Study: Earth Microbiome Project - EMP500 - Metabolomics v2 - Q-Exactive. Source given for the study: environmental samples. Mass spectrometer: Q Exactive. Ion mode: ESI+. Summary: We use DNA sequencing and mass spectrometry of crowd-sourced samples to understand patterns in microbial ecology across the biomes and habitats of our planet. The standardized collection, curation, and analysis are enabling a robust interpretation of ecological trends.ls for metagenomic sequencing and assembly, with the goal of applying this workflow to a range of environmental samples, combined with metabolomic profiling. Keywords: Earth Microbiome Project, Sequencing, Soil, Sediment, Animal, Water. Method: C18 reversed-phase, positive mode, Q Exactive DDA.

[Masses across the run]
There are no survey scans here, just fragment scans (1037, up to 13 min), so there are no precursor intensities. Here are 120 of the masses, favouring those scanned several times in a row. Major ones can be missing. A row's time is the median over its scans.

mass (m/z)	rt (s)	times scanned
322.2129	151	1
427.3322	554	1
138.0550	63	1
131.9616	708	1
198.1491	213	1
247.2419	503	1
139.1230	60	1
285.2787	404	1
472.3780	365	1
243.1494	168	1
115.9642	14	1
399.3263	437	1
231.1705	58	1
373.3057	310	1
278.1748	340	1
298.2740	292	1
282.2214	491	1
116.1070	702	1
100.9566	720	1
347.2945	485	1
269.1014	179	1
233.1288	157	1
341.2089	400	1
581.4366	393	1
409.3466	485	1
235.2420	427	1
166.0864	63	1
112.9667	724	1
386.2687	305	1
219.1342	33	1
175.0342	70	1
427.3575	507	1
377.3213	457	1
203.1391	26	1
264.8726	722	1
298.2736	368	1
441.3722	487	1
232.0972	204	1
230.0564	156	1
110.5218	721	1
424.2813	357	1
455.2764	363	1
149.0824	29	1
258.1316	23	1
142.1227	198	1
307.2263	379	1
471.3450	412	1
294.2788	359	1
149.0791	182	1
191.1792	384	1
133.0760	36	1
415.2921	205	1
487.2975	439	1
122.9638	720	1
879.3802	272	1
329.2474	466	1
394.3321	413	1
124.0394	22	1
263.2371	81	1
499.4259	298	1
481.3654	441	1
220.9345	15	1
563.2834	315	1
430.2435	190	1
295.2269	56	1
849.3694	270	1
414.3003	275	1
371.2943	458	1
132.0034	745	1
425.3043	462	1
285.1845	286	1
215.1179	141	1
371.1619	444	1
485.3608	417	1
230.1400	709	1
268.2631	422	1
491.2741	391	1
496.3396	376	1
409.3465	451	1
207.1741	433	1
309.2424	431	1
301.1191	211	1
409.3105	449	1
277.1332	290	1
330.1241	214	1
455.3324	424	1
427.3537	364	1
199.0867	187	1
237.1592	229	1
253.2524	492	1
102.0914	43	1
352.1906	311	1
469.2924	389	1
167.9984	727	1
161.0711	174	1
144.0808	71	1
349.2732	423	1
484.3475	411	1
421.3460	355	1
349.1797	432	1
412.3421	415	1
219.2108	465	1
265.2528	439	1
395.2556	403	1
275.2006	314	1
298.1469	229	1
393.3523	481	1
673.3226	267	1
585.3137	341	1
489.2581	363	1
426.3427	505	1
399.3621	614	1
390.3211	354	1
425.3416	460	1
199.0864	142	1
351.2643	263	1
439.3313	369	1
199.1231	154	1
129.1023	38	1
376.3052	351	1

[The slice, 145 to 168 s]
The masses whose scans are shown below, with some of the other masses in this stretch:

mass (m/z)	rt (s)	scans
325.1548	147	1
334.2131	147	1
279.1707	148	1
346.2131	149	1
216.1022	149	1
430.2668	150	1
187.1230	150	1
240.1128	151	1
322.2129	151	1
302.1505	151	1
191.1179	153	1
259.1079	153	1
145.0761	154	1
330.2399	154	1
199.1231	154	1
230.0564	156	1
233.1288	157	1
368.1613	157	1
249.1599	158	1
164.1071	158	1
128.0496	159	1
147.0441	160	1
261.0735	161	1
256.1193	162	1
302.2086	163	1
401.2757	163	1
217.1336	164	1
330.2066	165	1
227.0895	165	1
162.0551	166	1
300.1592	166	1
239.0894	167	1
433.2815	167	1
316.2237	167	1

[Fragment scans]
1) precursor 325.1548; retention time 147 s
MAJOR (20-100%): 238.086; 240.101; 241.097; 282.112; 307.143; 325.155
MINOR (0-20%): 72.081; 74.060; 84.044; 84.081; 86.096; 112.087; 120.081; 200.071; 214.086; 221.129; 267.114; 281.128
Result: Composition C19H21N2O3+; not identified further.
Peak assignments: m/z 325.155 C19H21N2O3+ precursor; m/z 307.143 C19H19N2O2+ (loss of H2O); m/z 282.112 C17H16NO3+ (loss of C2H5N); m/z 281.128 C17H17N2O2+ (loss of C2H4O); m/z 267.114 C16H15N2O2+ (loss of C3H6O); m/z 241.097 C14H13N2O2+ (loss of C5H8O); m/z 240.101 C15H14NO2+ (loss of C4H7NO); m/z 238.086 C15H12NO2+ (loss of C4H9NO); m/z 221.129 C12H17N2O2+; m/z 214.086 C13H12NO2+; m/z 200.071 C12H10NO2+; m/z 120.081 C8H10N+; m/z 86.096 C5H12N+; m/z 84.081 C5H10N+; m/z 84.044 C4H6NO+; m/z 74.060 C3H8NO+; m/z 72.081 C4H10N+

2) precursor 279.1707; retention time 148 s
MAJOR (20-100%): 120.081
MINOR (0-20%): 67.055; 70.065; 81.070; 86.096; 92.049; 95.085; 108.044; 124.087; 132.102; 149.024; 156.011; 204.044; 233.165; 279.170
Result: Likely formula C15H22N2O3 ([M+H]+, ion C15H23N2O3+). Class: Carboxylic acids and derivatives.
Candidates for C15H22N2O3 [M+H]+, with the chance of each: H-Phe-Leu-OH, CC(C)CC(NC(=O)C(N)Cc1ccccc1)C(=O)O, p=0.06; Phenylalanylisoleucine, CCC(C)C(NC(=O)C(N)Cc1ccccc1)C(=O)O, p=0.04; something else, p=0.90
Peak assignments: m/z 279.170 C15H23N2O3+ precursor; m/z 120.081 C8H10N+; m/z 108.044 C6H6NO+; m/z 95.085 C7H11+; m/z 86.096 C5H12N+; m/z 81.070 C6H9+

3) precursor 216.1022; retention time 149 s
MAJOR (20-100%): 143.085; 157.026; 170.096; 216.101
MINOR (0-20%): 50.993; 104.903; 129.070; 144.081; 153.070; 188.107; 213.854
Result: Likely formula C13H13NO2 ([M+H]+, ion C13H14NO2+).
Peak assignments: m/z 216.101 C13H14NO2+ precursor; m/z 188.107 C12H14NO+ (loss of CO); m/z 170.096 C12H12N+ (loss of CH2O2); m/z 153.070 C12H9+ (loss of CH5NO2); m/z 144.081 C10H10N+ (loss of C3H4O2); m/z 143.085 C11H11+ (loss of C2H3NO2); m/z 129.070 C10H9+ (loss of C3H5NO2)

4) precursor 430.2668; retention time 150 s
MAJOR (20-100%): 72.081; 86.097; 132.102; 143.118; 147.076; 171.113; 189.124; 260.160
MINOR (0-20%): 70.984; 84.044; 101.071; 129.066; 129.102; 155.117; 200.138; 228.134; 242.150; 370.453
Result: Likely formula C19H35N5O6 ([M+H]+, ion C19H36N5O6+). Class: Carboxylic acids and derivatives.
Peak assignments: m/z 260.160 C11H22N3O4+; m/z 242.150 C11H20N3O3+; m/z 228.134 C10H18N3O3+; m/z 200.138 C9H18N3O2+; m/z 189.124 C8H17N2O3+; m/z 171.113 C8H15N2O2+; m/z 155.117 C8H15N2O+; m/z 147.076 C5H11N2O3+; m/z 143.118 C7H15N2O+; m/z 132.102 C6H14NO2+; m/z 129.102 C6H13N2O+; m/z 129.066 C5H9N2O2+; m/z 101.071 C4H9N2O+; m/z 86.097 C5H12N+; m/z 84.044 C4H6NO+; m/z 72.081 C4H10N+

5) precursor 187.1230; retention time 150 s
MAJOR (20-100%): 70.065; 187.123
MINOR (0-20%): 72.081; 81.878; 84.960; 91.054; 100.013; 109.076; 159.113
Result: Composition C12H15N2+; not identified further.
Peak assignments: m/z 187.123 C12H15N2+ precursor; m/z 109.076 C6H9N2+ (loss of C6H6); m/z 91.054 C7H7+ (loss of C5H8N2); m/z 72.081 C4H10N+; m/z 70.065 C4H8N+

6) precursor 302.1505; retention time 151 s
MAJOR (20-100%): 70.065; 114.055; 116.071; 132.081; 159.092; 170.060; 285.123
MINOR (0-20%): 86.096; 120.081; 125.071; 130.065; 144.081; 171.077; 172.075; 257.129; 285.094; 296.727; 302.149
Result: Level 3: C16H19N3O3 | [M+H]+ | trp-pro or isomer | NC(Cc1c[nH]c2ccccc12)C(=O)N1CCCC1C(=O)O. Compound class: Carboxylic acids and derivatives.
Peak assignments: m/z 302.149 C16H20N3O3+ precursor; m/z 285.123 C16H17N2O3+ (loss of NH3); m/z 257.129 C15H17N2O2+ (loss of CH3NO); m/z 170.060 C11H8NO+; m/z 159.092 C10H11N2+; m/z 144.081 C10H10N+; m/z 132.081 C9H10N+

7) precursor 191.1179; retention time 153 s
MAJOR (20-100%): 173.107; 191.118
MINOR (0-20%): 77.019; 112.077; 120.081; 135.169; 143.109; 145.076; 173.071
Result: Likely formula C11H14N2O ([M+H]+, ion C11H15N2O+).
Peak assignments: m/z 191.118 C11H15N2O+ precursor; m/z 173.107 C11H13N2+ (loss of H2O); m/z 120.081 C8H10N+ (loss of C3H5NO)

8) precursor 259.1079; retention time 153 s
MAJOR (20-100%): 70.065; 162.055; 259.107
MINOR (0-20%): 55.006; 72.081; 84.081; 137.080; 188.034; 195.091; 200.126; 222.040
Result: Likely formula C14H14N2O3 ([M+H]+, ion C14H15N2O3+).
Candidates for C14H14N2O3 [M+H]+, with the chance of each: N-(2-oxochromen-6-yl)pyrrolidine-2-carboxamide, O=C(Nc1ccc2oc(=O)ccc2c1)C1CCCN1, p=0.47; something else, p=0.53
Peak assignments: m/z 259.107 C14H15N2O3+ precursor; m/z 195.091 C13H11N2+ (loss of CH2O2 + H2O); m/z 188.034 C10H6NO3+ (loss of C4H9N); m/z 162.055 C9H8NO2+ (loss of C5H7NO); m/z 70.065 C4H8N+

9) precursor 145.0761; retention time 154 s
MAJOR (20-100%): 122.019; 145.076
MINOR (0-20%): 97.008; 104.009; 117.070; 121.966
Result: Best ion formula, uncertain: C9H9N2+. May be an in-source fragment. Some main peaks are unassigned, so the spectrum may be mixed.

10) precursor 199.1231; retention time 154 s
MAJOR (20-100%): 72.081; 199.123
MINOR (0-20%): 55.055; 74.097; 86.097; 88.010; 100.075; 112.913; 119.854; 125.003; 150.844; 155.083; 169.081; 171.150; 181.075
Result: Composition C13H15N2+; not identified further.
Peak assignments: m/z 199.123 C13H15N2+ precursor; m/z 72.081 C4H10N+; m/z 55.055 C4H7+

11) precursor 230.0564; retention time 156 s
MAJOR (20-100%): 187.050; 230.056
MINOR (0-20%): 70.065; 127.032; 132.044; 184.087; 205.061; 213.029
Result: Losses from the precursor: NH3 to 213.029, HNCO to 187.050. Low-mass fragments fit 70.065 C4H8N+. Commonly read as 70.065 (proline immonium), though other structures fit.

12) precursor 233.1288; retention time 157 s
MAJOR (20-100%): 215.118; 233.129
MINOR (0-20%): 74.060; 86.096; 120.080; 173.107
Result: Likely formula C13H16N2O2 ([M+H]+, ion C13H17N2O2+).
Peak assignments: m/z 233.129 C13H17N2O2+ precursor; m/z 215.118 C13H15N2O+ (loss of H2O); m/z 173.107 C11H13N2+ (loss of C2H4O2); m/z 120.080 C8H10N+; m/z 86.096 C5H12N+; m/z 74.060 C3H8NO+

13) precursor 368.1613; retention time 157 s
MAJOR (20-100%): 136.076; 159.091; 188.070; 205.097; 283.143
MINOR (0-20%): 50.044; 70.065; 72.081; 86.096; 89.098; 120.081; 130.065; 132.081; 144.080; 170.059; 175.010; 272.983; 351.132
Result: Likely formula C20H21N3O4 ([M+H]+, ion C20H22N3O4+). Class: Carboxylic acids and derivatives.
Candidates for C20H21N3O4 [M+H]+, with the chance of each: YW dipeptide, NC(Cc1ccc(O)cc1)C(=O)NC(Cc1c[nH]c2ccccc12)C(=O)O, p=0.50; Tryptophyltyrosine, NC(Cc1c[nH]c2ccccc12)C(=O)NC(Cc1ccc(O)cc1)C(=O)O, p=0.09; NC(Cc1ccc(O)cc1)C(=O)OC(=O)C(N)Cc1c[nH]c2ccccc12, p=0.07; NC(Cc1ccc(OC(=O)C(N)Cc2c[nH]c3ccccc23)cc1)C(=O)O, p=0.03; something else, p=0.31
Peak assignments: m/z 205.097 C11H13N2O2+; m/z 188.070 C11H10NO2+; m/z 170.059 C11H8NO+; m/z 159.091 C10H11N2+; m/z 144.080 C10H10N+; m/z 136.076 C8H10NO+; m/z 132.081 C9H10N+; m/z 130.065 C9H8N+; m/z 120.081 C8H10N+; m/z 86.096 C5H12N+; m/z 72.081 C4H10N+; m/z 70.065 C4H8N+

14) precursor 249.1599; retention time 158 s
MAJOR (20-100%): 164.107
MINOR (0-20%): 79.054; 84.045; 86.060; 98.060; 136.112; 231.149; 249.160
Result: Likely formula C14H20N2O2 ([M+H]+, ion C14H21N2O2+).
Peak assignments: m/z 249.160 C14H21N2O2+ precursor; m/z 164.107 C10H14NO+ (loss of C4H7NO); m/z 136.112 C9H14N+; m/z 98.060 C5H8NO+; m/z 86.060 C4H8NO+

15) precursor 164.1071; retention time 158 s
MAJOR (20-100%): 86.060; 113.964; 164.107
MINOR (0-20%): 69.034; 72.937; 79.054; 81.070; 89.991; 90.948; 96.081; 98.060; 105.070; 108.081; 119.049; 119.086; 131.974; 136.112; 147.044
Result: Composition C10H14NO+; not identified further.
Peak assignments: m/z 164.107 C10H14NO+ precursor; m/z 136.112 C9H14N+ (loss of CO); m/z 119.086 C9H11+ (loss of CH3NO); m/z 119.049 C8H7O+ (loss of C2H7N); m/z 108.081 C7H10N+ (loss of C3H4O); m/z 105.070 C8H9+ (loss of C2H5NO); m/z 98.060 C5H8NO+ (loss of C5H6); m/z 96.081 C6H10N+ (loss of C4H4O); m/z 86.060 C4H8NO+ (loss of C6H6); m/z 81.070 C6H9+ (loss of C4H5NO); m/z 79.054 C6H7+ (loss of C4H7NO); m/z 69.034 C4H5O+ (loss of C6H9N)

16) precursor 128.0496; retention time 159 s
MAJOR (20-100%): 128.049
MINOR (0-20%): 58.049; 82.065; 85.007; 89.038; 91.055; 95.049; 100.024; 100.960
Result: Best ion formula, uncertain: C9H6N+. Another ion of the same compound would help confirm this.

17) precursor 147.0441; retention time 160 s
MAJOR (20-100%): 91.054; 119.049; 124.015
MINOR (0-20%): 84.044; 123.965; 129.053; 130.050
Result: Composition C9H7O2+; not identified further.
Peak assignments: m/z 119.049 C8H7O+ (loss of CO); m/z 91.054 C7H7+ (loss of C2O2)

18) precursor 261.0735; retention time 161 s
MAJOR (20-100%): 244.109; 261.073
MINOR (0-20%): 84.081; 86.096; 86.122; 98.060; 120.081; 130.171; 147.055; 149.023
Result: Low-mass fragments fit 98.060 C5H8NO+, 86.096 C5H12N+, 84.081 C5H10N+. Commonly read as 86.096 (leucine or isoleucine immonium), though other structures fit.

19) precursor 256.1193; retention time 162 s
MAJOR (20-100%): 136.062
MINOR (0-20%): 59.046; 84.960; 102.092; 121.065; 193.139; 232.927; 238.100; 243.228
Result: Best ion formula, uncertain: C13H14N5O+. Class: Imidazopyrimidines.
Peak assignments: m/z 136.062 C5H6N5+; m/z 121.065 C8H9O+

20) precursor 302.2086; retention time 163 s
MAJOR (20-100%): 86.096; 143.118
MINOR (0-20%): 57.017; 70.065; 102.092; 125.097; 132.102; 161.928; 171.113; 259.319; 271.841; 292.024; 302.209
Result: Likely formula C14H27N3O4 ([M+H]+, ion C14H28N3O4+).
Candidates for C14H27N3O4 [M+H]+, with the chance of each: Gly-Ile-Ile, CCC(C)C(NC(=O)C(NC(=O)CN)C(C)CC)C(=O)O, p=0.17; Gly-Leu-Ile, CCC(C)C(NC(=O)C(CC(C)C)NC(=O)CN)C(=O)O, p=0.05; Gly-Ile-Leu, CCC(C)C(NC(=O)CN)C(=O)NC(CC(C)C)C(=O)O, p=0.04; something else, p=0.74
Peak assignments: m/z 302.209 C14H28N3O4+ precursor; m/z 171.113 C8H15N2O2+; m/z 143.118 C7H15N2O+; m/z 132.102 C6H14NO2+; m/z 125.097 C8H13O+; m/z 102.092 C5H12NO+; m/z 86.096 C5H12N+; m/z 70.065 C4H8N+

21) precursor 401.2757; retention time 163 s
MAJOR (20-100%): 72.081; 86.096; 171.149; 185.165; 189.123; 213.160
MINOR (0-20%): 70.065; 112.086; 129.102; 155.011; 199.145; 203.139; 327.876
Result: Likely formula C19H36N4O5 ([M+H]+, ion C19H37N4O5+). Class: Polypeptides.
Peak assignments: m/z 213.160 C11H21N2O2+; m/z 203.139 C9H19N2O3+; m/z 199.145 C10H19N2O2+; m/z 189.123 C8H17N2O3+; m/z 185.165 C10H21N2O+; m/z 171.149 C9H19N2O+; m/z 129.102 C6H13N2O+; m/z 112.086 C5H10N3+; m/z 86.096 C5H12N+; m/z 72.081 C4H10N+; m/z 70.065 C4H8N+

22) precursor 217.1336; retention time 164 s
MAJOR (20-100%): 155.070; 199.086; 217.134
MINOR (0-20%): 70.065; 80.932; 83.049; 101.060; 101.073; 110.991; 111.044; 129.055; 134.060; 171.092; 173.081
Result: Composition C13H17N2O+; not identified further. A better scan would help confirm this.

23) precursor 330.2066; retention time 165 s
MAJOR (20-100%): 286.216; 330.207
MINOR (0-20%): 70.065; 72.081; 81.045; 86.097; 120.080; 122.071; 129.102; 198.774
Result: Best ion formula, uncertain: C20H28NO3+.
Peak assignments: m/z 330.207 C20H28NO3+ precursor; m/z 286.216 C19H28NO+ (loss of CO2); m/z 86.097 C5H12N+

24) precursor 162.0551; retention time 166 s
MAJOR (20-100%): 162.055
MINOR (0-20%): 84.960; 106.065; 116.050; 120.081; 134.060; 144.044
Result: Likely formula C9H7NO2 ([M+H]+, ion C9H8NO2+).
Candidates for C9H7NO2 [M+H]+, with the chance of each: 3-hydroxy-1H-quinolin-2-one, O=c1[nH]c2ccccc2cc1O, p=0.21; quinoline-2,6-diol, Oc1ccc2nc(O)ccc2c1, p=0.04; 2,8-Quinolinediol, O=c1ccc2cccc(O)c2[nH]1, p=0.03; something else, p=0.72
Peak assignments: m/z 162.055 C9H8NO2+ precursor; m/z 144.044 C9H6NO+ (loss of H2O); m/z 134.060 C8H8NO+ (loss of CO); m/z 116.050 C8H6N+ (loss of CH2O2); m/z 106.065 C7H8N+ (loss of C2O2)

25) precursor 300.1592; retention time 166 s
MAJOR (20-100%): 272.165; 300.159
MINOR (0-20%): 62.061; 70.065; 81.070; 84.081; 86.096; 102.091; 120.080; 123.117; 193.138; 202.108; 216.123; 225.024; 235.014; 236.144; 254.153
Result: Best ion formula, uncertain: C18H22NO3+.
Candidates for C18H21NO3 [M+H]+, with the chance of each: pyridinestrone acid, CC12CCC3c4ccc(C(=O)O)nc4CCC3C1CCC2=O, p=0.15; something else, p=0.85
Peak assignments: m/z 300.159 C18H22NO3+ precursor; m/z 272.165 C17H22NO2+ (loss of CO); m/z 236.144 C17H18N+ (loss of CH2O2 + H2O); m/z 123.117 C9H15+; m/z 120.080 C8H10N+; m/z 102.091 C5H12NO+; m/z 86.096 C5H12N+; m/z 84.081 C5H10N+; m/z 81.070 C6H9+; m/z 70.065 C4H8N+; m/z 62.061 C2H8NO+

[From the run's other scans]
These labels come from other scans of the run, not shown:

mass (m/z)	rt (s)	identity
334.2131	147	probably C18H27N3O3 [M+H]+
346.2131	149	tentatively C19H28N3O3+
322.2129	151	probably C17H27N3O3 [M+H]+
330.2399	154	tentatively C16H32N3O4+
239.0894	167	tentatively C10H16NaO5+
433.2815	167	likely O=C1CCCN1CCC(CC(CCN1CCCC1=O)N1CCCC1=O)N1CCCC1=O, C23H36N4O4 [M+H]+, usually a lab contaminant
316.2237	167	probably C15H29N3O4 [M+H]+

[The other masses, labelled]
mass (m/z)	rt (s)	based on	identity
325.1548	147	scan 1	C19H21N2O3+
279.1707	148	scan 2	probably C15H22N2O3 [M+H]+
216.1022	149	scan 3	probably C13H13NO2 [M+H]+
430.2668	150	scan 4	probably C19H35N5O6 [M+H]+
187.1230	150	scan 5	C12H15N2+
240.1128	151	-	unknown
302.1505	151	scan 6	tentatively trp-pro or an isomer, C16H19N3O3 [M+H]+
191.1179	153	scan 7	probably C11H14N2O [M+H]+
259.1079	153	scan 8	probably C14H14N2O3 [M+H]+
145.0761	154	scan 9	tentatively C9H9N2+ (the spectrum may be mixed)
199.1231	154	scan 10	C13H15N2+
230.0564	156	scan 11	unknown
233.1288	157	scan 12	probably C13H16N2O2 [M+H]+
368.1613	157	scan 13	probably C20H21N3O4 [M+H]+
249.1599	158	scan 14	probably C14H20N2O2 [M+H]+
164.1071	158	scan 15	C10H14NO+
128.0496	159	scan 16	tentatively C9H6N+
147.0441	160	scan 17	C9H7O2+
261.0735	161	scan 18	unknown
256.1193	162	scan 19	tentatively C13H14N5O+
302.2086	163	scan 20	probably C14H27N3O4 [M+H]+
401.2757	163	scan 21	probably C19H36N4O5 [M+H]+
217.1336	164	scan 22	probably C13H17N2O+
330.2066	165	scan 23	tentatively C20H28NO3+
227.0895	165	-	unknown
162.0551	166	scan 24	probably C9H7NO2 [M+H]+
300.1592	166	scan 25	tentatively C18H22NO3+